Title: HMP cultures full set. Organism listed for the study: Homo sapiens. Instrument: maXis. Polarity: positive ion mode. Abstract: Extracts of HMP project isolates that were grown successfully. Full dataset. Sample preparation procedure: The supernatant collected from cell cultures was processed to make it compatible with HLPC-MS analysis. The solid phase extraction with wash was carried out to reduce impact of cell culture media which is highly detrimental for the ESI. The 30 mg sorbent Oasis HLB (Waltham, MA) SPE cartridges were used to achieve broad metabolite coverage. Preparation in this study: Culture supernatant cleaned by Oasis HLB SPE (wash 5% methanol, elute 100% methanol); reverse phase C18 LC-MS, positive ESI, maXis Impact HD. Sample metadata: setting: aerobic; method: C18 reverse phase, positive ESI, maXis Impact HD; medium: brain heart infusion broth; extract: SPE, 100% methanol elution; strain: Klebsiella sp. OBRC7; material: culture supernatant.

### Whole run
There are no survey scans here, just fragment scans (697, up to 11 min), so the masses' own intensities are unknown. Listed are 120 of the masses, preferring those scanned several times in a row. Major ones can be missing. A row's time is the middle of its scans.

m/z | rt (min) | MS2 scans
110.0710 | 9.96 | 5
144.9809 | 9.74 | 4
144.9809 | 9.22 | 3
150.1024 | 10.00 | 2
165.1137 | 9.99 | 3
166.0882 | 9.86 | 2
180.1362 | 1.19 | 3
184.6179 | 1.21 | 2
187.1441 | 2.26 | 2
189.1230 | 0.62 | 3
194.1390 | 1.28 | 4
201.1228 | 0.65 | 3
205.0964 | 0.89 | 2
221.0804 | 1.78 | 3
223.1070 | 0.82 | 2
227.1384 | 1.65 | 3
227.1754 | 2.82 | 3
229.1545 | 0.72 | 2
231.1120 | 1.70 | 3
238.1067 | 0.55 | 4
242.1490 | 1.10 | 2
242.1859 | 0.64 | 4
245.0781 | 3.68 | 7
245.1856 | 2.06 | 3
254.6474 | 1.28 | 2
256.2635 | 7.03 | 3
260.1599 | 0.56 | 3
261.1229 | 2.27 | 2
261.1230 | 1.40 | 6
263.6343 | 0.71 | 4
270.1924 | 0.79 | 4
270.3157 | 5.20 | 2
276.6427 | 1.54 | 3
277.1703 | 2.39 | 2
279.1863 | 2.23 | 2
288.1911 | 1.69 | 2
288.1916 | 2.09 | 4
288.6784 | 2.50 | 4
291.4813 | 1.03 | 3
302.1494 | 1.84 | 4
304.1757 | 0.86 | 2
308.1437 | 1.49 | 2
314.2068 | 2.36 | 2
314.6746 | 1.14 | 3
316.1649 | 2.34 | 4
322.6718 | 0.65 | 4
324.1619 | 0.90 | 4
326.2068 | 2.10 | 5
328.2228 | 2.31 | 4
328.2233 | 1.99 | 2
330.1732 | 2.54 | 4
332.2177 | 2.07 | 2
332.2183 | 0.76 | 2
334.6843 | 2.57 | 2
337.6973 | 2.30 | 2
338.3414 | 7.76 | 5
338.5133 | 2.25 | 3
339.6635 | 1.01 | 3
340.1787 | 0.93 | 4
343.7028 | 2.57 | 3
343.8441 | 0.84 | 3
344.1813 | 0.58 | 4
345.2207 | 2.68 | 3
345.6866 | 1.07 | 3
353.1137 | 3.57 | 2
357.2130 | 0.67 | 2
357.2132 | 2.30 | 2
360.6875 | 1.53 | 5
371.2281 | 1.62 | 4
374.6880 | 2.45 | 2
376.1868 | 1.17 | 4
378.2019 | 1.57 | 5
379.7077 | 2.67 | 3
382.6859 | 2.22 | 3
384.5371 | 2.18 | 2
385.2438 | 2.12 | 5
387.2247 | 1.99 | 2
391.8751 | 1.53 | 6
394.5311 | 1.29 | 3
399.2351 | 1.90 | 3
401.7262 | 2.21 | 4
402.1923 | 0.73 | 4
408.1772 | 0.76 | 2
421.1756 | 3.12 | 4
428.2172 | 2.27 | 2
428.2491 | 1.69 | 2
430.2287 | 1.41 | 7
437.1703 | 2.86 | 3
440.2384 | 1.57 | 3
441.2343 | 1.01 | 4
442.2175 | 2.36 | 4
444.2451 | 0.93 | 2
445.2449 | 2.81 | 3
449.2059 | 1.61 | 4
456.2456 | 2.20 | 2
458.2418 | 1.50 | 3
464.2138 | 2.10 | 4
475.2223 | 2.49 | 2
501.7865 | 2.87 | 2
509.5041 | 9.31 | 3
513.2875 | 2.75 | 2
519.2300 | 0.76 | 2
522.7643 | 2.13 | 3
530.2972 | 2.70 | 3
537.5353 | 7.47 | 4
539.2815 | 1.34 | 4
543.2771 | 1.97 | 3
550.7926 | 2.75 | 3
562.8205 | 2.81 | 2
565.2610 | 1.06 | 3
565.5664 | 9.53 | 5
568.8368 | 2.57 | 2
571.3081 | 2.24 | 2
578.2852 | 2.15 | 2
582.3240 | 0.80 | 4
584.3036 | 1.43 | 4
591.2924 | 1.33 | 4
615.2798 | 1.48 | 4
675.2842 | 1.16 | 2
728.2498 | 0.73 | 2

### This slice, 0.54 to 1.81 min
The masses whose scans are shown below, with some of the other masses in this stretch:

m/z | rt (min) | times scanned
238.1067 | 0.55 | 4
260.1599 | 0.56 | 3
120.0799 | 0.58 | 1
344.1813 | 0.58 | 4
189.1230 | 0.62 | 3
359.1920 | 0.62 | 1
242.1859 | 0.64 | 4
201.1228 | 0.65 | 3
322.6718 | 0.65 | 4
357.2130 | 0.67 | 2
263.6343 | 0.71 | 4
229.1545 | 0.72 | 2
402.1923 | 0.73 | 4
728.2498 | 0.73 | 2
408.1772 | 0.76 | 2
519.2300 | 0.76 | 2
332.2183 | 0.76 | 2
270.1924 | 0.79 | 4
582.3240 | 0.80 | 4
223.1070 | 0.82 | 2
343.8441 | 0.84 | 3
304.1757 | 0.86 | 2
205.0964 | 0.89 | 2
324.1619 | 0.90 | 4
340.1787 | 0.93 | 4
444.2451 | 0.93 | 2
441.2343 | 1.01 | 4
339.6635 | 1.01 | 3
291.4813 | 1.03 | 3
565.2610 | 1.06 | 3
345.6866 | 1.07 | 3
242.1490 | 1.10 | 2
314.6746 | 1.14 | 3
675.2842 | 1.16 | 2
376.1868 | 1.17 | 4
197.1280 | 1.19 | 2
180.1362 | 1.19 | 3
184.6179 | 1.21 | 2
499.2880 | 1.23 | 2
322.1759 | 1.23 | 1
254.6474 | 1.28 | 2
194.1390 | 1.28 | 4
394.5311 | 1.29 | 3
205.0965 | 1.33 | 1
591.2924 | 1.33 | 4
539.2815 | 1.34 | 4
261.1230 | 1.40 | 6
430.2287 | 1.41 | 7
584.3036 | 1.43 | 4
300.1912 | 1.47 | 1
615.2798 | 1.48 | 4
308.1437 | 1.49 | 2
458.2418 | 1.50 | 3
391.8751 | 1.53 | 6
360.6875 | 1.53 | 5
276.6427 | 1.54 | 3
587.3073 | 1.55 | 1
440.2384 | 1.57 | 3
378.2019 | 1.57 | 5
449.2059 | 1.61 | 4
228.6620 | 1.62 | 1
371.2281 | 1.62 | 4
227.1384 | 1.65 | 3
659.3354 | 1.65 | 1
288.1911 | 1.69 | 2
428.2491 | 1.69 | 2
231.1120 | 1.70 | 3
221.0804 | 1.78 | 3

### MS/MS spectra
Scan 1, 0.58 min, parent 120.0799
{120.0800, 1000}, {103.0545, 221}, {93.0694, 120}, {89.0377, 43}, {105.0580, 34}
The ion is C8H10N+. May be an in-source fragment.
Assigned peaks:
89.0377 C7H5+
93.0694 C7H9+
103.0545 C8H7+
120.0800 C8H10N+ (precursor)

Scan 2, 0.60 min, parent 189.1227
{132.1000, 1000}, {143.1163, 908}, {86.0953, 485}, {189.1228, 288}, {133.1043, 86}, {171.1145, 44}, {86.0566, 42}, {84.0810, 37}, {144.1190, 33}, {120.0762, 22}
Neutral formula C8H16N2O3 ([M+H]+); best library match Gly-Leu, SMILES CC(C)CC(NC(=O)CN)C(=O)O. No standard was run, so an isomer is possible. Compound class: Organic acids and derivatives / Carboxylic acids and derivatives.
Assigned peaks:
86.0953 C5H12N+
143.1163 C7H15N2O+
189.1228 C8H17N2O3+ (precursor)

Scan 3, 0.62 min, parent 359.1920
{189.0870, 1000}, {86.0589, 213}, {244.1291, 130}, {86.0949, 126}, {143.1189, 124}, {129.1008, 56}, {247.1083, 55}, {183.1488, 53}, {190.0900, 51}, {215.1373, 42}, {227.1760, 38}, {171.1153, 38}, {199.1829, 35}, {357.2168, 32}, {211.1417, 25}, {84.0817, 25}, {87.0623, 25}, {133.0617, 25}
Ion C15H27N4O6+, likely [M+H]+ of C15H26N4O6; structure open. Likely class: Carboxylic acids and derivatives.
Candidates for C15H26N4O6 [M+H]+, with the chance of each:
CC(C)CC(NC(=O)CN)C(=O)N1CC(O)CC1C(=O)NCC(=O)O (in silico) (10%)
CCC(C)C(NC(=O)CN)C(=O)N1CC(O)CC1C(=O)NCC(=O)O (in silico) (4%)
other (86%)
Assigned peaks:
86.0589 C4H8NO+
129.1008 C6H13N2O+
183.1488 C10H19N2O+
189.0870 C7H13N2O4+
215.1373 C10H19N2O3+
244.1291 C10H18N3O4+
247.1083 C13H15N2O3+

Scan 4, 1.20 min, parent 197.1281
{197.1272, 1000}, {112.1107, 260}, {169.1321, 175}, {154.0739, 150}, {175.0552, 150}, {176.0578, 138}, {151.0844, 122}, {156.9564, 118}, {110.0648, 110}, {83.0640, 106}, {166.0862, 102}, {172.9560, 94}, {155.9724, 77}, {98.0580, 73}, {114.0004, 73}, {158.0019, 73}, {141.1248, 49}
Ion C10H17N2O2+, likely [M+H]+ of C10H16N2O2; structure open.

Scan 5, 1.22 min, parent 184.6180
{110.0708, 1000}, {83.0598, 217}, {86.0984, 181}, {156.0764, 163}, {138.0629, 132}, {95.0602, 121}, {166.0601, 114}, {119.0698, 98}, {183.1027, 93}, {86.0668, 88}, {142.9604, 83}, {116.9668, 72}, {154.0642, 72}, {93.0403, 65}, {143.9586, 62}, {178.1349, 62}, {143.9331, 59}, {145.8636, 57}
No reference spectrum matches. No confident formula.

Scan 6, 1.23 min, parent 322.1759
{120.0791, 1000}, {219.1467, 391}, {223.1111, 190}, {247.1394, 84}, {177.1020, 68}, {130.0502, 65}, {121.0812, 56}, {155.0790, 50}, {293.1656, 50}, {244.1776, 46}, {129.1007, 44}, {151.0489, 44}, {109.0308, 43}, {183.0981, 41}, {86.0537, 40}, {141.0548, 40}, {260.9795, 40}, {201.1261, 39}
The ion is C16H24N3O4+. A better scan would help confirm this.

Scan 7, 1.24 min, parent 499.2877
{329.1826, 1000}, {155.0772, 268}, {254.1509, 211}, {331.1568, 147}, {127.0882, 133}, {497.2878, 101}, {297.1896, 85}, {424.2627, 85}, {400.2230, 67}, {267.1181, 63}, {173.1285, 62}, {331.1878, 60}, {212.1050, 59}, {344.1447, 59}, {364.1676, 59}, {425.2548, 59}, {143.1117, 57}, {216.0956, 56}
Best ion formula, uncertain: C22H39N6O7+.
Candidates for C22H38N6O7 [M+H]+, with the chance of each:
CCC(C)C(NC(=O)CN)C(=O)N1CCCC1C(=O)NCC(=O)NC(C(=O)NCC(=O)O)C(C)C (14%)
CC(NC(=O)C(N)C(C)C)C(=O)N1CCCC1C(=O)NCC(=O)NC(C(=O)NCC(=O)O)C(C)C (10%)
Hexapeptide-12, CC(N)C(=O)N1CCCC1C(=O)NCC(=O)NC(C(=O)NCC(=O)NC(C(=O)O)C(C)C)C(C)C (3%)
CC(NC(=O)CNC(=O)C1CCCN1C(=O)C(N)C(C)C)C(=O)NC(C(=O)NCC(=O)O)C(C)C (3%)
other (70%)
Assigned peaks:
173.1285 C8H17N2O2+
344.1447 C14H22N3O7+

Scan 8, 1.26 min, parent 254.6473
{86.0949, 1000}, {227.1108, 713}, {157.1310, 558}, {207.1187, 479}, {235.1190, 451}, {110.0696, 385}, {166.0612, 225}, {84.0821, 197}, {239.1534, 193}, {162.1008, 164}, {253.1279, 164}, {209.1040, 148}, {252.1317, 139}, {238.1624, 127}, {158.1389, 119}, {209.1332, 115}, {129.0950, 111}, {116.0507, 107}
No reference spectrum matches. No confident formula.

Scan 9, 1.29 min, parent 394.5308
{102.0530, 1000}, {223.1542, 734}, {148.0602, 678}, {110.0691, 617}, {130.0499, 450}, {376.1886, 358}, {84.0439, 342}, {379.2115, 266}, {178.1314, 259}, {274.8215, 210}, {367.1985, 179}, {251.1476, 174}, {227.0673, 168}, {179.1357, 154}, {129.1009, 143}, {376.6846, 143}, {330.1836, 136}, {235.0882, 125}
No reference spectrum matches. No confident formula. Fragments with one fitting formula: 130.0499 C5H8NO3+, 84.0439 C4H6NO+. Often a marker: 84.0439 (glutamate or glutamine fragment); isomers are possible.

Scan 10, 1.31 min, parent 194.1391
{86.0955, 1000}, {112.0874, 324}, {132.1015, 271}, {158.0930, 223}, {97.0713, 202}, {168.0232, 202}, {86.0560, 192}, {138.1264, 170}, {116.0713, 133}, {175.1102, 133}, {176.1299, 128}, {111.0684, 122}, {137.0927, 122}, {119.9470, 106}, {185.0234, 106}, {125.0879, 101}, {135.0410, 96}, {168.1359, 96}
Best ion formula, uncertain: C8H20NO4+. A better scan would help confirm this.
Assigned peaks:
86.0955 C5H12N+
116.0713 C5H10NO2+
132.1015 C6H14NO2+

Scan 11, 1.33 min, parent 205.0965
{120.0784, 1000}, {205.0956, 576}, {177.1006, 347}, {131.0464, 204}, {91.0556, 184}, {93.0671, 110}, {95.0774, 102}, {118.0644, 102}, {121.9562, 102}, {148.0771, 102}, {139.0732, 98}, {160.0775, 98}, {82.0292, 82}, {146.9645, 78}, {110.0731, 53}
The ion is C11H13N2O2+. A better scan would help confirm this.

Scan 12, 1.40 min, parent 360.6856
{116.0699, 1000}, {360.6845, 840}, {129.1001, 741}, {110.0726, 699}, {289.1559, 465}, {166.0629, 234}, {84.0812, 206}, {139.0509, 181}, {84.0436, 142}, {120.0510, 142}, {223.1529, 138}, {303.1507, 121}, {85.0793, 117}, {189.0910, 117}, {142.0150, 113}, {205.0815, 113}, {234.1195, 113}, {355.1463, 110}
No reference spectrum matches. No confident formula. Fragments with one fitting formula: 116.0699 C5H10NO2+, 84.0812 C5H10N+, 84.0436 C4H6NO+. Often a marker: 84.0812 (lysine or pipecolate immonium); isomers are possible.

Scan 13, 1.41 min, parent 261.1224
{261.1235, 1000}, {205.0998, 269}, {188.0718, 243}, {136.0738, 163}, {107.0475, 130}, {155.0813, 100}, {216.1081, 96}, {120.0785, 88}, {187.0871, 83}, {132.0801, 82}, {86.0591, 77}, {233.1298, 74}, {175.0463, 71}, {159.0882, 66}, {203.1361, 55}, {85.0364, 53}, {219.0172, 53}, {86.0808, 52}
The ion is C14H17N2O3+. A better scan would help confirm this.

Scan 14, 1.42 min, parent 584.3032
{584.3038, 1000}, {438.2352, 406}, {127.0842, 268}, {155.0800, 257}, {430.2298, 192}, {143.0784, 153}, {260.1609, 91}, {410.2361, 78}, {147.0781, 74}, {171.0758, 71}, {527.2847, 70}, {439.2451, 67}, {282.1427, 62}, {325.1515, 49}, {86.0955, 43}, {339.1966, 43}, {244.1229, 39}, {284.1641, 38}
Ion C25H42N7O9+, likely [M+H]+ of C25H41N7O9; structure open. A better scan would help confirm this.
Assigned peaks:
86.0955 C5H12N+
147.0781 C8H9N3+•
171.0758 C7H11N2O3+
244.1229 C5H18N5O6+
284.1641 C18H22NO2+
438.2352 C20H32N5O6+
527.2847 C23H39N6O8+
584.3038 C25H42N7O9+ (precursor)

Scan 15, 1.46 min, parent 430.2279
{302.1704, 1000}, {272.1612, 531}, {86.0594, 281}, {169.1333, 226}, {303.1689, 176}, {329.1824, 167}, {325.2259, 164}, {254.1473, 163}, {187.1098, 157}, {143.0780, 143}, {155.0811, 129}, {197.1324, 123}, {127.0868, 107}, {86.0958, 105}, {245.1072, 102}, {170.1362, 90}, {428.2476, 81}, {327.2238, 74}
Ion C18H32N5O7+, likely [M+H]+ of C18H31N5O7; structure open. Likely class: Carboxylic acids and derivatives. A better scan would help confirm this.
Assigned peaks:
86.0594 C4H8NO+
86.0958 C5H12N+
127.0868 C6H11N2O+
155.0811 C7H11N2O2+
169.1333 C9H17N2O+
197.1324 C15H17+
245.1072 C5H17N4O7+
254.1473 C12H20N3O3+
302.1704 C13H24N3O5+
303.1689 C17H23N2O3+

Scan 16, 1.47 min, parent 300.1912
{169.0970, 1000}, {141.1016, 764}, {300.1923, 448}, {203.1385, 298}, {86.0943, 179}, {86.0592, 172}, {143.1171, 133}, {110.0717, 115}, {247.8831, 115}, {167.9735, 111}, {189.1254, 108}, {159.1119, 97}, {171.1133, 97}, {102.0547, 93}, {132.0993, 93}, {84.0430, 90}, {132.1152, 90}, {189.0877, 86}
Best ion formula, uncertain: C14H26N3O4+. Likely class: Carboxylic acids and derivatives.
Candidates for C14H25N3O4 [M+H]+, with the chance of each:
Pro-Ala-Ile, CCC(C)C(NC(=O)C(C)NC(=O)C1CCCN1)C(=O)O (20%)
CCC1NC(=O)C(CO)N(C)C(=O)C(CC(C)C)NC1=O (in silico) (3%)
other (77%)
Assigned peaks:
84.0430 C4H6NO+
86.0592 C4H8NO+
102.0547 C4H8NO2+
110.0717 C5H8N3+
141.1016 C7H13N2O+
143.1171 C7H15N2O+
159.1119 C7H15N2O2+
169.0970 C8H13N2O2+
171.1133 C8H15N2O2+
189.0877 C7H13N2O4+
203.1385 C9H19N2O3+
300.1923 C14H26N3O4+ (precursor)

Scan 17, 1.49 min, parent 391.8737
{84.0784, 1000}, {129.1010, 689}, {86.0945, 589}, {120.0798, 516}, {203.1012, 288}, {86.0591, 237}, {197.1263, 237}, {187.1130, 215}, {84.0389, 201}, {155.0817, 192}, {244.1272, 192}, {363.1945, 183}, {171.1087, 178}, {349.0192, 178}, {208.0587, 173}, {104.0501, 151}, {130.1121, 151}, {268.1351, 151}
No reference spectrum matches. No confident formula. Fragments with one fitting formula: 104.0501 C7H6N+, 86.0591 C4H8NO+.

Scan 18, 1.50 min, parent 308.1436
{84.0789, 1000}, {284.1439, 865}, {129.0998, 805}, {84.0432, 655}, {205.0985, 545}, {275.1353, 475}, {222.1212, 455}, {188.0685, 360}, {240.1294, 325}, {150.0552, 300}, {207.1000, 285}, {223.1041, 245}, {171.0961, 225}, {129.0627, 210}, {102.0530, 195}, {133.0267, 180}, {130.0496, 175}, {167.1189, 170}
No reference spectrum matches. No confident formula. Fragments with one fitting formula: 130.0496 C5H8NO3+.

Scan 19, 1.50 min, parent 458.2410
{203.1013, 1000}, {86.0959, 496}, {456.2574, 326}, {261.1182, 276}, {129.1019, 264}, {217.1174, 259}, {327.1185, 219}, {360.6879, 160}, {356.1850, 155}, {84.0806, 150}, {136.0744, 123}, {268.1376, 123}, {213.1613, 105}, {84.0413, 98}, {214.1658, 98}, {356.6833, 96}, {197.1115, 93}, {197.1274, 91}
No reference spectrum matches. No confident formula. Fragments with one fitting formula: 86.0959 C5H12N+, 84.0806 C5H10N+. Often a marker: 86.0959 (leucine or isoleucine immonium); isomers are possible.

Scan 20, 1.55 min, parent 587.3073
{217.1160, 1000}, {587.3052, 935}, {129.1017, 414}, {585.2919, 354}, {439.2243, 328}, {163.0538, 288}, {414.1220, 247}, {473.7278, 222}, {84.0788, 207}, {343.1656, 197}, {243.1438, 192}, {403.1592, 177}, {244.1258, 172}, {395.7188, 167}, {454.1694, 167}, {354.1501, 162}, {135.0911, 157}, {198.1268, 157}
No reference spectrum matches. No confident formula. Fragments with one fitting formula: 135.0911 C8H11N2+.

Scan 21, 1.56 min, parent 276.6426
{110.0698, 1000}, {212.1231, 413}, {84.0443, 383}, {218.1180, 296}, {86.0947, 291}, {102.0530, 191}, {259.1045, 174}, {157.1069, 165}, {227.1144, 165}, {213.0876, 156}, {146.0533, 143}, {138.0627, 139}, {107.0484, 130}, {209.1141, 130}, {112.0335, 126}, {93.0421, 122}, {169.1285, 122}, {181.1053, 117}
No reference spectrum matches. No confident formula.

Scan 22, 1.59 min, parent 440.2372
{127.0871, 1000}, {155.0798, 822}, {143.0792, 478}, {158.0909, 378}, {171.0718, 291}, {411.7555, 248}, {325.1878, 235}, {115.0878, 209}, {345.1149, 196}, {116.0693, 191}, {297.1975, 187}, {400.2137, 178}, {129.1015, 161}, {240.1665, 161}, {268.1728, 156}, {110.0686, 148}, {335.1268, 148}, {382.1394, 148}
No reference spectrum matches. No confident formula. Fragments with one fitting formula: 127.0871 C6H11N2O+, 116.0693 C5H10NO2+.

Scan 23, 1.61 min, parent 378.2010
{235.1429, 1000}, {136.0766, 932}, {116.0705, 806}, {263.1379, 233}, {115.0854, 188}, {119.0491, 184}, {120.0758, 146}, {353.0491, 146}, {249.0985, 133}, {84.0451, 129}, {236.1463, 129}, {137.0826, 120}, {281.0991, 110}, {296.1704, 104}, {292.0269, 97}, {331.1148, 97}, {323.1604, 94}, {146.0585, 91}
Ion C19H28N3O5+, likely [M+H]+ of C19H27N3O5; structure open. Likely class: Carboxylic acids and derivatives.
Candidates for C19H27N3O5 [M+H]+, with the chance of each:
Val-Tyr-Pro, CC(C)C(N)C(=O)NC(Cc1ccc(O)cc1)C(=O)N1CCCC1C(=O)O (24%)
Tyr-Val-Pro, CC(C)C(NC(=O)C(N)Cc1ccc(O)cc1)C(=O)N1CCCC1C(=O)O (20%)
other (56%)
Assigned peaks:
84.0451 C4H6NO+
115.0854 C5H11N2O+
116.0705 C5H10NO2+
119.0491 C8H7O+
120.0758 C3H10N3O2+
146.0585 C9H8NO+
235.1429 C13H19N2O2+
249.0985 C13H15NO4+•
263.1379 C14H19N2O3+
281.0991 C12H15N3O5+•
296.1704 C15H24N2O4+•
323.1604 C16H23N2O5+

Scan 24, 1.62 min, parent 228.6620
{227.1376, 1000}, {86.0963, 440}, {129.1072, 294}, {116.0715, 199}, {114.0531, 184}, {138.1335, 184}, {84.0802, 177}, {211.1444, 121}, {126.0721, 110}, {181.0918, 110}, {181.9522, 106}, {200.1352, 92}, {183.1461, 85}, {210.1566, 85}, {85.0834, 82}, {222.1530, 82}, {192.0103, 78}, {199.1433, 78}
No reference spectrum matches. No confident formula.

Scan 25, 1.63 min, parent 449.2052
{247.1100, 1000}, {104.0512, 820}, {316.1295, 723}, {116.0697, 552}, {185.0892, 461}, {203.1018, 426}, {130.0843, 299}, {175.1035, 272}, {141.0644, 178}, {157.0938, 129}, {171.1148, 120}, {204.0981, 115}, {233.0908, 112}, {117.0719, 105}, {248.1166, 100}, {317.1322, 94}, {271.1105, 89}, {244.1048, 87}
Tentatively CSCCC(NC(=O)C(NC(=O)C(N)C(C)O)C(C)O)C(=O)N1CCCC1C(=O)O or a related isomer (C18H32N4O7S, [M+H]+). Likely class: Carboxylic acids and derivatives.
Assigned peaks:
116.0697 C5H10NO2+
141.0644 C6H9N2O2+
203.1018 C8H15N2O4+
204.0981 C7H14N3O4+
233.0908 C12H13N2O3+
247.1100 C10H19N2O3S+
271.1105 C12H19N2O3S+

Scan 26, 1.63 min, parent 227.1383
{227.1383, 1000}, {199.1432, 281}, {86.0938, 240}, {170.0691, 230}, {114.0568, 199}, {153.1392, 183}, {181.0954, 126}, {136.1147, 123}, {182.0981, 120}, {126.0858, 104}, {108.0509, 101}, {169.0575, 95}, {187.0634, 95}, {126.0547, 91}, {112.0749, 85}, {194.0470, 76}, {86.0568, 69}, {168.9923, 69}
Ion C11H19N2O3+, likely [M+H]+ of C11H18N2O3; structure open.

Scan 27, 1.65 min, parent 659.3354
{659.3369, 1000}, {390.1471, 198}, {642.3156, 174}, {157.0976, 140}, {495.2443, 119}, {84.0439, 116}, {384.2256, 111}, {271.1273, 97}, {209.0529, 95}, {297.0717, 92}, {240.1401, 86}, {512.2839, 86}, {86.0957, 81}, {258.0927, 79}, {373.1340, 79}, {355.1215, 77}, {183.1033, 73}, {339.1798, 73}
Ion C27H47N8O11+, likely [M+H]+ of C27H46N8O11; structure open. Likely class: Polypeptides. A better scan would help confirm this.
Assigned peaks:
84.0439 C4H6NO+
86.0957 C5H12N+
157.0976 C7H13N2O2+
183.1033 C13H13N+•
373.1340 C14H21N4O8+
659.3369 C27H47N8O11+ (precursor)

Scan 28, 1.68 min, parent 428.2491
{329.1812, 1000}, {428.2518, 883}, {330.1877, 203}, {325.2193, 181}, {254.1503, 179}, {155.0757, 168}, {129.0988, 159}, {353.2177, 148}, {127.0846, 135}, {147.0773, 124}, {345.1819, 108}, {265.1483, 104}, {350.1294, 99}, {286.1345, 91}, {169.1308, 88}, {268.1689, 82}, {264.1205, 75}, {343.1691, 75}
[M+H]+ of C19H33N5O6; probably CC(C)C(N)C(=O)N1CCCC1C(=O)NCC(=O)NC(C(=O)NCC(=O)O)C(C)C or a near isomer.
Assigned peaks:
254.1503 C12H20N3O3+
265.1483 C9H21N4O5+
329.1812 C14H25N4O5+
353.2177 C17H29N4O4+
428.2518 C19H34N5O6+ (precursor)

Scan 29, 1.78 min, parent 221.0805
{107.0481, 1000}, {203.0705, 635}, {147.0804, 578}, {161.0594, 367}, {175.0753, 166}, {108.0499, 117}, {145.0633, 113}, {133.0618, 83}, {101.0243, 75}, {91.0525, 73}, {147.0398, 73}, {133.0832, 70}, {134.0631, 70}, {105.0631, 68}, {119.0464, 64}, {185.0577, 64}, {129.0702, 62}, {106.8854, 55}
The ion is C12H13O4+.
Assigned peaks:
101.0243 C4H5O3+
107.0481 C7H7O+
129.0702 C10H9+
145.0633 C10H9O+
147.0804 C10H11O+
161.0594 C10H9O2+
175.0753 C11H11O2+
203.0705 C12H11O3+

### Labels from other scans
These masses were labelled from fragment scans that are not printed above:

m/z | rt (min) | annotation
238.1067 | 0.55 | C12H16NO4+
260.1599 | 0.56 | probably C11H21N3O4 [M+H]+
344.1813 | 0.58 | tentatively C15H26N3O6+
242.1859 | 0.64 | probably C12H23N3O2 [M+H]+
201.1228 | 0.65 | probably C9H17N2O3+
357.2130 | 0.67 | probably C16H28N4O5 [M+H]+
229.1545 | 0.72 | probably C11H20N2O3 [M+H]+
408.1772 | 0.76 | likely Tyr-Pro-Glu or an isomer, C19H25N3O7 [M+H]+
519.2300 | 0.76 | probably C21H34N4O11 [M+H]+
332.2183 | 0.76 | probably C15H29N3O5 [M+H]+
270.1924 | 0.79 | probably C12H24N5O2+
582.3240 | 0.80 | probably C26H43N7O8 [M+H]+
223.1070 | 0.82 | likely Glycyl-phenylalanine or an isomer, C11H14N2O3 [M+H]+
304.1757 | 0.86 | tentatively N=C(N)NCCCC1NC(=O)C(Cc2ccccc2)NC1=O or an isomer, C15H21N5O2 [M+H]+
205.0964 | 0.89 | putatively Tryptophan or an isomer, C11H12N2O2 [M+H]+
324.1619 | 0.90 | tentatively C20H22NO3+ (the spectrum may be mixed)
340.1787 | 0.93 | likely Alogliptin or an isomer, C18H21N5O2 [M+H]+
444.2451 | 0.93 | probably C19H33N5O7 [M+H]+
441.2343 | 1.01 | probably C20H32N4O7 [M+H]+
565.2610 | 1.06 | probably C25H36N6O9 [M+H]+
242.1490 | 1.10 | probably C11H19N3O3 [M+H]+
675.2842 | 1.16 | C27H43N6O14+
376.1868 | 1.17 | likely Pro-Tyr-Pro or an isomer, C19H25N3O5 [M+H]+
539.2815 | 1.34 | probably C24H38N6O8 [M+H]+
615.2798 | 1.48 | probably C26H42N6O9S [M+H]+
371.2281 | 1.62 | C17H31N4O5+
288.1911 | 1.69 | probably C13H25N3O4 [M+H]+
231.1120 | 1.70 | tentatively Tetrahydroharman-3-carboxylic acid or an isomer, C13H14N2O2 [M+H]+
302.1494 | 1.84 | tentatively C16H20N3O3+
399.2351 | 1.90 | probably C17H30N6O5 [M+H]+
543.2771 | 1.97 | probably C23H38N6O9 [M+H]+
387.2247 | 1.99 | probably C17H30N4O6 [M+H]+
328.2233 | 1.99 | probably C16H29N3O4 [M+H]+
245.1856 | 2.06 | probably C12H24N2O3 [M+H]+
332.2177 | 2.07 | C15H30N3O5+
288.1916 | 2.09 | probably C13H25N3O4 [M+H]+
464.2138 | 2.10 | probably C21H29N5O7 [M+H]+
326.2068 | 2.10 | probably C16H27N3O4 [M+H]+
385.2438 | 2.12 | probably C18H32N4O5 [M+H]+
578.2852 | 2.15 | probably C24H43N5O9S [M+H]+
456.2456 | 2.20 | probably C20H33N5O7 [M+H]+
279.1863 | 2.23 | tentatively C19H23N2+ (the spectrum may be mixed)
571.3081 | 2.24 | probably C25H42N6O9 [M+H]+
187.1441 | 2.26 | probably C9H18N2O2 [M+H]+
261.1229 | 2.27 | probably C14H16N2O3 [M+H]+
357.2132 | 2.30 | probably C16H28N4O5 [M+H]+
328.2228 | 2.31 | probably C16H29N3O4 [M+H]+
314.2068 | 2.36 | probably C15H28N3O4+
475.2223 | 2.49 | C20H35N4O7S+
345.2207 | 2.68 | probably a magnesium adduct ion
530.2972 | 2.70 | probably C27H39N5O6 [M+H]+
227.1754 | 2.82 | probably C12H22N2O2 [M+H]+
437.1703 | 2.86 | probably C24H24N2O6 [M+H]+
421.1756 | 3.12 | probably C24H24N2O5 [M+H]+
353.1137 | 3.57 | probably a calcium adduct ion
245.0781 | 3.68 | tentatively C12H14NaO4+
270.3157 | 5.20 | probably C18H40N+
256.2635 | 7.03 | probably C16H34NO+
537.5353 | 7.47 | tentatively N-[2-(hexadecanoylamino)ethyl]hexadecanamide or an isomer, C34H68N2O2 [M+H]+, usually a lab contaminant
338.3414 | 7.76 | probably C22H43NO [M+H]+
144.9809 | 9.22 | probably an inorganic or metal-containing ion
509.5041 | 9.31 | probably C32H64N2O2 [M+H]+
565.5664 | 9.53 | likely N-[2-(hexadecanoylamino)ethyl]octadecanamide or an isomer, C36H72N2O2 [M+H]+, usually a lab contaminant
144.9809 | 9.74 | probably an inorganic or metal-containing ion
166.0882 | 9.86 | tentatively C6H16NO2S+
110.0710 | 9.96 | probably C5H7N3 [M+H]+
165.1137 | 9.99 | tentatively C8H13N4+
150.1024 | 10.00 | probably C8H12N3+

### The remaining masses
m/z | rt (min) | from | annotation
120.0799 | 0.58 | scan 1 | C8H10N+
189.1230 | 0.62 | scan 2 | putatively Gly-Leu or an isomer, C8H16N2O3 [M+H]+
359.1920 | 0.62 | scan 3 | probably C15H26N4O6 [M+H]+
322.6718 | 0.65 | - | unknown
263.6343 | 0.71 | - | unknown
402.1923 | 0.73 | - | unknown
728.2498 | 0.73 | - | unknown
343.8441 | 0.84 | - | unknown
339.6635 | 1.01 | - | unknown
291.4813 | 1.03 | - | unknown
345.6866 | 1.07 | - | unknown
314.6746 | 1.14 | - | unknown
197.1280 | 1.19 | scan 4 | probably C10H16N2O2 [M+H]+
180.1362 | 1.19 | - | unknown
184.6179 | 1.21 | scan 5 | unknown
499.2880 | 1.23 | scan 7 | tentatively C22H39N6O7+
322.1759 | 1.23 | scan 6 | probably C16H24N3O4+
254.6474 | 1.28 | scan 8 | unknown
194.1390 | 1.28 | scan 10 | tentatively C8H20NO4+
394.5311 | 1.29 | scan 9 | unknown
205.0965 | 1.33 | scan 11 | probably C11H13N2O2+
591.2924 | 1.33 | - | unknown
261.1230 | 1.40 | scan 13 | probably C14H17N2O3+
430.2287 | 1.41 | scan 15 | probably C18H31N5O7 [M+H]+
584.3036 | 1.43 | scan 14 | probably C25H41N7O9 [M+H]+
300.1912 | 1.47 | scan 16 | tentatively C14H26N3O4+
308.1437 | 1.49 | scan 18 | unknown
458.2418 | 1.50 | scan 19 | unknown
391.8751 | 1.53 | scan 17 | unknown
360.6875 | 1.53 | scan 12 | unknown
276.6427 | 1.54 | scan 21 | unknown
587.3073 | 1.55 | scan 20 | unknown
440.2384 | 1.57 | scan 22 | unknown
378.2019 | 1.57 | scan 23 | probably C19H27N3O5 [M+H]+
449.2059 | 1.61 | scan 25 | tentatively CSCCC(NC(=O)C(NC(=O)C(N)C(C)O)C(C)O)C(=O)N1CCCC1C(=O)O or an isomer, C18H32N4O7S [M+H]+
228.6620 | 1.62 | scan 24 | unknown
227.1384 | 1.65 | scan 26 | probably C11H18N2O3 [M+H]+
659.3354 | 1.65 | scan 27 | probably C27H46N8O11 [M+H]+
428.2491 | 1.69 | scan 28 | likely CC(C)C(N)C(=O)N1CCCC1C(=O)NCC(=O)NC(C(=O)NCC(=O)O)C(C)C or an isomer, C19H33N5O6 [M+H]+
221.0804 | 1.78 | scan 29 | C12H13O4+
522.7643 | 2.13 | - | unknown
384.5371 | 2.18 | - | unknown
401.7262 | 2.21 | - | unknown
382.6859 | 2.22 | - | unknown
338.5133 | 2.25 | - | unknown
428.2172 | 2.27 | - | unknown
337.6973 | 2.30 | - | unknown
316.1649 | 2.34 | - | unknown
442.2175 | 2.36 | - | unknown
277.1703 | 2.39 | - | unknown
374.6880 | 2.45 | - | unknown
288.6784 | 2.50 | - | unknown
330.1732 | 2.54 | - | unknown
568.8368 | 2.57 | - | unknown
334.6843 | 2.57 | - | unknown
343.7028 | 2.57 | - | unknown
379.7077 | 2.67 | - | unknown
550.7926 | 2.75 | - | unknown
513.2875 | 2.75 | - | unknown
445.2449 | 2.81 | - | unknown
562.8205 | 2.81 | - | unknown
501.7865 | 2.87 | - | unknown